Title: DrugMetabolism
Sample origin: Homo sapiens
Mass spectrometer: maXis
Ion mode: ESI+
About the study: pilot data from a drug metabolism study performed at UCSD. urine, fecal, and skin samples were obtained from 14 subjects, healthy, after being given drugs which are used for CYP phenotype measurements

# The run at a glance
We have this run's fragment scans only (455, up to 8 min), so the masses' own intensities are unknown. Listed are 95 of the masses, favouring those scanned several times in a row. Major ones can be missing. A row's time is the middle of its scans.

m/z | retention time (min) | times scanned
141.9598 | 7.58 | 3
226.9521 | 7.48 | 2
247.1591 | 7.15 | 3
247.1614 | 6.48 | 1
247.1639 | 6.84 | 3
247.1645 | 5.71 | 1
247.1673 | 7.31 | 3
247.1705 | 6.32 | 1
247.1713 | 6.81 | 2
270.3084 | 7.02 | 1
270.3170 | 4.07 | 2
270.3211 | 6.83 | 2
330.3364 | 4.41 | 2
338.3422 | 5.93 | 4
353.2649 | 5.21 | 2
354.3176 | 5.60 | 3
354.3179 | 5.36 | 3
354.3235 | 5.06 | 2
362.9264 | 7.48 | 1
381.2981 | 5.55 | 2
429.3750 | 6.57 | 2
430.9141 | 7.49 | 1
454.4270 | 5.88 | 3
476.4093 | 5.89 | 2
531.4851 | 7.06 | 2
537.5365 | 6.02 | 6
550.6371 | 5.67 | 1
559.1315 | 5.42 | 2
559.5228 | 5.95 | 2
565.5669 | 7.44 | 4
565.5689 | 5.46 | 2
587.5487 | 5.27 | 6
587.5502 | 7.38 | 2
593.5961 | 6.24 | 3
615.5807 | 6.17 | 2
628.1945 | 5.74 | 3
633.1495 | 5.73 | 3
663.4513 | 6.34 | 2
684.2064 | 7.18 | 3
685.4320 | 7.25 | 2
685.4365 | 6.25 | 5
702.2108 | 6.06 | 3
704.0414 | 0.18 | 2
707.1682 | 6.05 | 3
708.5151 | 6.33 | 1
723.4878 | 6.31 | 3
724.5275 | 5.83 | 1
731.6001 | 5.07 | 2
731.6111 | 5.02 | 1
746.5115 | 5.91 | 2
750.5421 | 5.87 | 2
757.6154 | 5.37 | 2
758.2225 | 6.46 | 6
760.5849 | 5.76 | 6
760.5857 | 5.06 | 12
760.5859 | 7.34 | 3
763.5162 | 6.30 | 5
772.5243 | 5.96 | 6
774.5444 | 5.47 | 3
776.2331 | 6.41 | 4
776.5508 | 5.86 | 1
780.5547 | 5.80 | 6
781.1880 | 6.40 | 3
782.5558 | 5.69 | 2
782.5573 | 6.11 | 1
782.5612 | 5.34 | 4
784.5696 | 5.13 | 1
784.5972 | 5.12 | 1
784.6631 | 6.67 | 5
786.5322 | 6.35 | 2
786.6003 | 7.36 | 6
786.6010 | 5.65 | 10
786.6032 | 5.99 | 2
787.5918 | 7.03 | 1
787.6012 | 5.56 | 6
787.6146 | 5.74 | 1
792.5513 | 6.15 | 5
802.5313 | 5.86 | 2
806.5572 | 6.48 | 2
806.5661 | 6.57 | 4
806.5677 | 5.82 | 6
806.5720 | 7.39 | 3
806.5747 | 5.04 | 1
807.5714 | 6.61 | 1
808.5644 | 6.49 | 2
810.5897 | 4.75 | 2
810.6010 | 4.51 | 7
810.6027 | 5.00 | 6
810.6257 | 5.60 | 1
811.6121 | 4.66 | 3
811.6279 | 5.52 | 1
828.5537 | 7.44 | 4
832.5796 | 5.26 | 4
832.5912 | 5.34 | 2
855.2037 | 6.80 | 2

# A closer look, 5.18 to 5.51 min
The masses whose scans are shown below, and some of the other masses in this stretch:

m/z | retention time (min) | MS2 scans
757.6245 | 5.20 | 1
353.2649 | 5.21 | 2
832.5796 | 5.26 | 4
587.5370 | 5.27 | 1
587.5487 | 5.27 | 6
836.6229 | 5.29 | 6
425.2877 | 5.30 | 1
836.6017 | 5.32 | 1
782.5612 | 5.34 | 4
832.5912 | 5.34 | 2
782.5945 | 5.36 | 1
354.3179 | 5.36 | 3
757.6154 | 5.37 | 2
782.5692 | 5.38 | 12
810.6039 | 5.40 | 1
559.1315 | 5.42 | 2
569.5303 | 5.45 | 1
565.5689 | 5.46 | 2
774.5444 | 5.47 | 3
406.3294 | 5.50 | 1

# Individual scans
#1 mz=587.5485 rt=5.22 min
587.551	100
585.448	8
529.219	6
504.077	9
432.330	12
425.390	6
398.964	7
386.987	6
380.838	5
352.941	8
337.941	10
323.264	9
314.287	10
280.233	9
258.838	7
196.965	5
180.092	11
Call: Ion formula C36H72N2NaO2+; adduct and structure open. This ion alone may not settle the call.

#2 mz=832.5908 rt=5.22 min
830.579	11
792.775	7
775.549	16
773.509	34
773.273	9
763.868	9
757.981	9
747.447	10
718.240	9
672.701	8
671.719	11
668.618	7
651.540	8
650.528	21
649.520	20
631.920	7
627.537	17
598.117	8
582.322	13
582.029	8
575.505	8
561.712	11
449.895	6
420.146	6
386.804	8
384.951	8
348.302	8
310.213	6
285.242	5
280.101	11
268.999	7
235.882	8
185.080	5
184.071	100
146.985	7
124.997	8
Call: Probably PC 40:7, C48H82NO8P, as [M+H]+. This scan alone may not settle the call. (p = 0.78).
Fragment ions:
  146.985 = C4H4O4P+
  184.071 = C5H15NO4P+
  185.080 = C9H13O4+
  285.242 = C17H33O3+
  575.505 = C37H67O4+
  582.322 = C30H49NO8P+
  627.537 = C41H71O4+
  773.509 = C45H74O8P+ (C3H9N lost)

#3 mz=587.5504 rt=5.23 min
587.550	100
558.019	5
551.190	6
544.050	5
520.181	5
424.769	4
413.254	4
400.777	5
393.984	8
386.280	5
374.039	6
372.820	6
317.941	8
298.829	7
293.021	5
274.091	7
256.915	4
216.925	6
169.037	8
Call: Ion formula C36H72N2NaO2+; adduct and structure open. This ion alone may not settle the call.

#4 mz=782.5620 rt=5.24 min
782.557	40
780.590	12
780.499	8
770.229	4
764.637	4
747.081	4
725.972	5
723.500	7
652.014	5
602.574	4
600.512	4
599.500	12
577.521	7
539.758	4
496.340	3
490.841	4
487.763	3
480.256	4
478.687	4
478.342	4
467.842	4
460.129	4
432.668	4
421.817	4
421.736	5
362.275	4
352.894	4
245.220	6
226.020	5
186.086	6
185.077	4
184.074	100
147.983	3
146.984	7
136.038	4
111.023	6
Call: Tentative composition C42H82NNaO8P+. (p = 0.66). Likely class: Glycerophospholipids.
Fragment ions:
  146.984 = C4H4O4P+
  577.521 = C37H69O4+
  782.557 = C42H82NNaO8P+ precursor

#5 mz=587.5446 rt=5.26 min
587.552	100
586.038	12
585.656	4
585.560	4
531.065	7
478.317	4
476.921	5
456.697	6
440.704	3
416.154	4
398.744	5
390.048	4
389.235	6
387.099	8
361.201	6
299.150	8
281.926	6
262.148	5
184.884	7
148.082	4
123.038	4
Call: Ion formula C36H72N2NaO2+; adduct and structure open. This ion alone may not settle the call.

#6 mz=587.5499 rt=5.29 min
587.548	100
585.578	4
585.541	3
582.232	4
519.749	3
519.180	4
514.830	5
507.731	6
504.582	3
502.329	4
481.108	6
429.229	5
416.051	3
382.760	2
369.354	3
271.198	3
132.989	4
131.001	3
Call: Ion formula C36H72N2NaO2+; adduct and structure open. This ion alone may not settle the call.

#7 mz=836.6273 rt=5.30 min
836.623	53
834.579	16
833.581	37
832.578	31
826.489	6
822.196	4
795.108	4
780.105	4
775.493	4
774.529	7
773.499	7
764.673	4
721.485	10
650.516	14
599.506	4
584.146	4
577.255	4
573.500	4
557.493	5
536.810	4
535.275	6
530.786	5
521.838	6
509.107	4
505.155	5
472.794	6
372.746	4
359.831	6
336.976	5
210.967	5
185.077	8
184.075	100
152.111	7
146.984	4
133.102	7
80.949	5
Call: Tentative composition C47H92KNO6P+. This ion alone may not settle the call. (p = 0.87).
Fragment ions:
  133.102 = C10H13+
  184.075 = C12H10NO+
  557.493 = C37H65O3+
  721.485 = C40H75KO6P+
  836.623 = C47H92KNO6P+ precursor

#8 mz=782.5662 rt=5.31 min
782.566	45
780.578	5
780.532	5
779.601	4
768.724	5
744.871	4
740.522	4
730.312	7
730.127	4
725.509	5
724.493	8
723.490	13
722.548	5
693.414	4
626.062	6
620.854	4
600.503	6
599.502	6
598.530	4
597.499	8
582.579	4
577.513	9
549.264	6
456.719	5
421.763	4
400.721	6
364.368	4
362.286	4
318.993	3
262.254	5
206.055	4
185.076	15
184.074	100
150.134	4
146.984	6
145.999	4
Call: Tentative composition C42H82NNaO8P+. (p = 0.66). Likely class: Glycerophospholipids.
Fragment ions:
  146.984 = C4H4O4P+
  262.254 = C18H32N+
  723.490 = C39H73NaO8P+ (C3H9N lost)
  724.493 = C38H72NNaO8P+ (C4H10 lost)
  725.509 = C39H75NaO8P+ (C3H7N lost)
  740.522 = C39H76NNaO8P+ (C3H6 lost)
  782.566 = C42H82NNaO8P+ precursor

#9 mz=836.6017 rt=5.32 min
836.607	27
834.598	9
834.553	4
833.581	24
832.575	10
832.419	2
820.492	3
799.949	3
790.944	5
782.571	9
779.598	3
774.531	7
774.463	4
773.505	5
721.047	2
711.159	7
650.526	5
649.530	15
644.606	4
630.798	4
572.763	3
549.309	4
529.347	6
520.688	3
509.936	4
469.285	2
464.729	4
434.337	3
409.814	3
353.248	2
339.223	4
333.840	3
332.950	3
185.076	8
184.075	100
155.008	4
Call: Tentative composition C48H85NO8P+. What was isolated is the M+2 isotope of that ion. (p = 0.60)

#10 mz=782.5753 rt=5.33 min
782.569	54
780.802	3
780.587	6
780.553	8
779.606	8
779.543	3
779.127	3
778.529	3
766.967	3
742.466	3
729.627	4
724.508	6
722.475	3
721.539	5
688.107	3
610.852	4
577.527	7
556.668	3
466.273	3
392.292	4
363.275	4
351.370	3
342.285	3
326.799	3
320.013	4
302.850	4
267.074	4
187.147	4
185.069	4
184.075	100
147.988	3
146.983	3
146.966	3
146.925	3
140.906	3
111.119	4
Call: A weak lead: PC 36:4, C44H80NO8P, [M+H]+. (p = 0.57).
Fragment ions:
  184.075 = C12H10NO+
  782.569 = C44H81NO8P+ precursor

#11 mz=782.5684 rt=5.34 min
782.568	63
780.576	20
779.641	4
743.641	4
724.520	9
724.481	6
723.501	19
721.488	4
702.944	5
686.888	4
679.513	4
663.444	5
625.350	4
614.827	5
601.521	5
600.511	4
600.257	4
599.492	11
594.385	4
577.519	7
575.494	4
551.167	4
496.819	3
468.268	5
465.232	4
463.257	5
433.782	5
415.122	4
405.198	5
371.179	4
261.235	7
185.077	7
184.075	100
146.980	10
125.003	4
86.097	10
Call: A weak lead: PC 36:4, C44H80NO8P, [M+H]+. (p = 0.65).
Fragment ions:
  86.097 = C5H12N+
  184.075 = C12H10NO+
  468.268 = C21H43NO8P+
  577.519 = C37H69O4+
  594.385 = C33H57NO6P+
  601.521 = C39H69O4+
  724.481 = C40H71NO8P+ (C4H10 lost)
  724.520 = C41H75NO7P+ (C3H6O lost)
  782.568 = C44H81NO8P+ precursor

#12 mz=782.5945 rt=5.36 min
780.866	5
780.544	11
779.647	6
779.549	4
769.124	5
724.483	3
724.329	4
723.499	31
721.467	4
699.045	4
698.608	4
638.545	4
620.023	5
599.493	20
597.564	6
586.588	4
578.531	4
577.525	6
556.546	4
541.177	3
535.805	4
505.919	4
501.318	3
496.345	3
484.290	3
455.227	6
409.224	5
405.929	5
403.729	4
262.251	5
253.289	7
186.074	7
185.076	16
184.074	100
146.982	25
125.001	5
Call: Tentative composition C43H86NNaO7P+. This ion alone may not settle the call. (p = 0.60).
Fragment ions:
  146.982 = C2H5NaO4P+
  253.289 = C18H37+
  577.525 = C34H74O4P+
  597.564 = C41H73O2+

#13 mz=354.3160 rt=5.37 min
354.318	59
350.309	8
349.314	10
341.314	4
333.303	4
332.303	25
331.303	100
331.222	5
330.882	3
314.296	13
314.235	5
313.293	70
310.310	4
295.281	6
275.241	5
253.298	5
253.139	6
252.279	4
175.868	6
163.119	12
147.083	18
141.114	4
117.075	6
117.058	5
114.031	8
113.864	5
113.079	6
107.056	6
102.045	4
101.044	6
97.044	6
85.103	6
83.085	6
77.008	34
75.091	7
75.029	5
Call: Low-mass fragments fit 83.085 C6H11+, 75.091 C3H11N2+.

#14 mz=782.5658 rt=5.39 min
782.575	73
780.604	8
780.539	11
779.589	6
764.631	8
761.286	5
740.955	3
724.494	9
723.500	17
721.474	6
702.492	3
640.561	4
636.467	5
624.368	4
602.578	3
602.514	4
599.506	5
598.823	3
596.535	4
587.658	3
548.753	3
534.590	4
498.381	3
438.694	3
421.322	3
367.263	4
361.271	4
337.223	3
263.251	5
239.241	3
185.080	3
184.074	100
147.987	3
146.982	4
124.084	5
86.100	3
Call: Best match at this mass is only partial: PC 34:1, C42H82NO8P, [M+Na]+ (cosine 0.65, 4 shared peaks).

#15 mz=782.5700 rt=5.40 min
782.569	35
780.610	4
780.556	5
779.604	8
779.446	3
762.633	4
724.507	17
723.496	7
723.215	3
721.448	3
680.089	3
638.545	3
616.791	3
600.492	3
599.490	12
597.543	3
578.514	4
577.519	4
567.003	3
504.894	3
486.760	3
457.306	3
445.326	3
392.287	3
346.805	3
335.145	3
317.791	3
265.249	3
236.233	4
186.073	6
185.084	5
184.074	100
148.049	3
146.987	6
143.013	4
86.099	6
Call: A weak lead: PC 36:4, C44H80NO8P, [M+H]+. (p = 0.65).
Fragment ions:
  578.514 = C36H68NO4+
  723.496 = C41H72O8P+ (C3H9N lost)
  782.569 = C44H81NO8P+ precursor

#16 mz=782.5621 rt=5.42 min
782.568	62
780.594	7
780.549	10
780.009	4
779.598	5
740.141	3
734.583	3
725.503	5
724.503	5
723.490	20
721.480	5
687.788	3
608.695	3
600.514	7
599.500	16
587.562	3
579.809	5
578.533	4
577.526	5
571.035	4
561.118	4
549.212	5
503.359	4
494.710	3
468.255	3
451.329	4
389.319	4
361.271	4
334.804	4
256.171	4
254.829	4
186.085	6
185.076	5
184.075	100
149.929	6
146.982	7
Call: Tentative composition C42H82NNaO8P+. (p = 0.85). Likely class: Glycerophospholipids.
Fragment ions:
  184.075 = C12H10NO+
  723.490 = C39H73NaO8P+ (C3H9N lost)
  725.503 = C39H75NaO8P+ (C3H7N lost)
  782.568 = C42H82NNaO8P+ precursor

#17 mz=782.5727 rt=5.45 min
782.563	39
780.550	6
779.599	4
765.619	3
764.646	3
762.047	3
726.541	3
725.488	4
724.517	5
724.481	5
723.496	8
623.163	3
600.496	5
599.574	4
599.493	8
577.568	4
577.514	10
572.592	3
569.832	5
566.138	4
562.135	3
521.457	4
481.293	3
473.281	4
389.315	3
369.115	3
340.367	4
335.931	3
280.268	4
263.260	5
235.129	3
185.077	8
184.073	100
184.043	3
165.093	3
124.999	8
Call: Tentative composition C42H82NNaO8P+. (p = 0.89). Likely class: Glycerophospholipids. This scan alone may not settle the call.
Fragment ions:
  600.496 = C36H67NNaO4+
  723.496 = C39H73NaO8P+ (C3H9N lost)
  724.481 = C38H72NNaO8P+ (C4H10 lost)
  782.563 = C42H82NNaO8P+ precursor

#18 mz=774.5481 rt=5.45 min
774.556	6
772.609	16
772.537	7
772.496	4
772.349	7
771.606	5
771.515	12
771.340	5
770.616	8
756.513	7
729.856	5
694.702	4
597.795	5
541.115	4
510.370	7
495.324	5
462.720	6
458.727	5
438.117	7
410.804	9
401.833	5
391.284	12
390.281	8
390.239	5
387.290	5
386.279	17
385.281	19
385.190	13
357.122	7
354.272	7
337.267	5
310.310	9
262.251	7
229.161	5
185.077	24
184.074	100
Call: Tentative composition C45H77NO7P+. This scan alone may not settle the call. (p = 0.80).
Fragment ions:
  262.251 = C18H32N+
  310.310 = C20H40NO+
  354.272 = C17H41NO4P+
  391.284 = C24H39O4+
  495.324 = C28H48O5P+
  510.370 = C29H53NO4P+

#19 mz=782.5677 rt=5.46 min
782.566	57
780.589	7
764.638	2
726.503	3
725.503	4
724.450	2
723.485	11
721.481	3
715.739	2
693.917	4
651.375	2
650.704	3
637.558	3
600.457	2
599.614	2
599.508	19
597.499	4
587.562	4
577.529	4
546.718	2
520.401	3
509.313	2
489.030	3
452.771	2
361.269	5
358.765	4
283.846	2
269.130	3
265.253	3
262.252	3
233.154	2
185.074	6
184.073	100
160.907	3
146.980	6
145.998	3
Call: A weak lead: PC 36:4, C44H80NO8P, [M+H]+. (p = 0.57).
Fragment ions:
  361.269 = C23H37O3+
  723.485 = C41H72O8P+ (C3H9N lost)
  782.566 = C44H81NO8P+ precursor

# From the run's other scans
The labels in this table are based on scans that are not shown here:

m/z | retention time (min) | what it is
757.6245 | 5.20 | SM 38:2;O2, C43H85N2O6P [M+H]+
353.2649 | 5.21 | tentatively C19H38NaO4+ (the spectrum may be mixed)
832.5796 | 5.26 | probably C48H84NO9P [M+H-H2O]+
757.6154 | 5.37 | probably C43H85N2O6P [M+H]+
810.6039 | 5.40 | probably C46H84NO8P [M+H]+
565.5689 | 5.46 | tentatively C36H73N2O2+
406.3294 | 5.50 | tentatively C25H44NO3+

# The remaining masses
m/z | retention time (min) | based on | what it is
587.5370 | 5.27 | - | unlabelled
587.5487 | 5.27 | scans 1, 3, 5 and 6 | probably C36H72N2NaO2+
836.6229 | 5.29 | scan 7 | tentatively C47H92KNO6P+
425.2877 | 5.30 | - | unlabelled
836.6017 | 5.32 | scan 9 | perhaps an isotope peak of C48H85NO8P+
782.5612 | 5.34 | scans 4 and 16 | tentatively C42H82NNaO8P+
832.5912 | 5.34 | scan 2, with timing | likely PC 40:7, C48H82NO8P [M+H]+, though it may just be [M+Na]+ of the molecule that gives 810.6039 (C46H84NO8P)
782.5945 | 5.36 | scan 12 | tentatively C43H86NNaO7P+
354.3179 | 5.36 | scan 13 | unlabelled
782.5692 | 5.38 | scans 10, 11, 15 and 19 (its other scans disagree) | tentatively PC 36:4, C44H80NO8P [M+H]+
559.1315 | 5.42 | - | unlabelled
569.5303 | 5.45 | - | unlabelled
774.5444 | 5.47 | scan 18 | tentatively C45H77NO7P+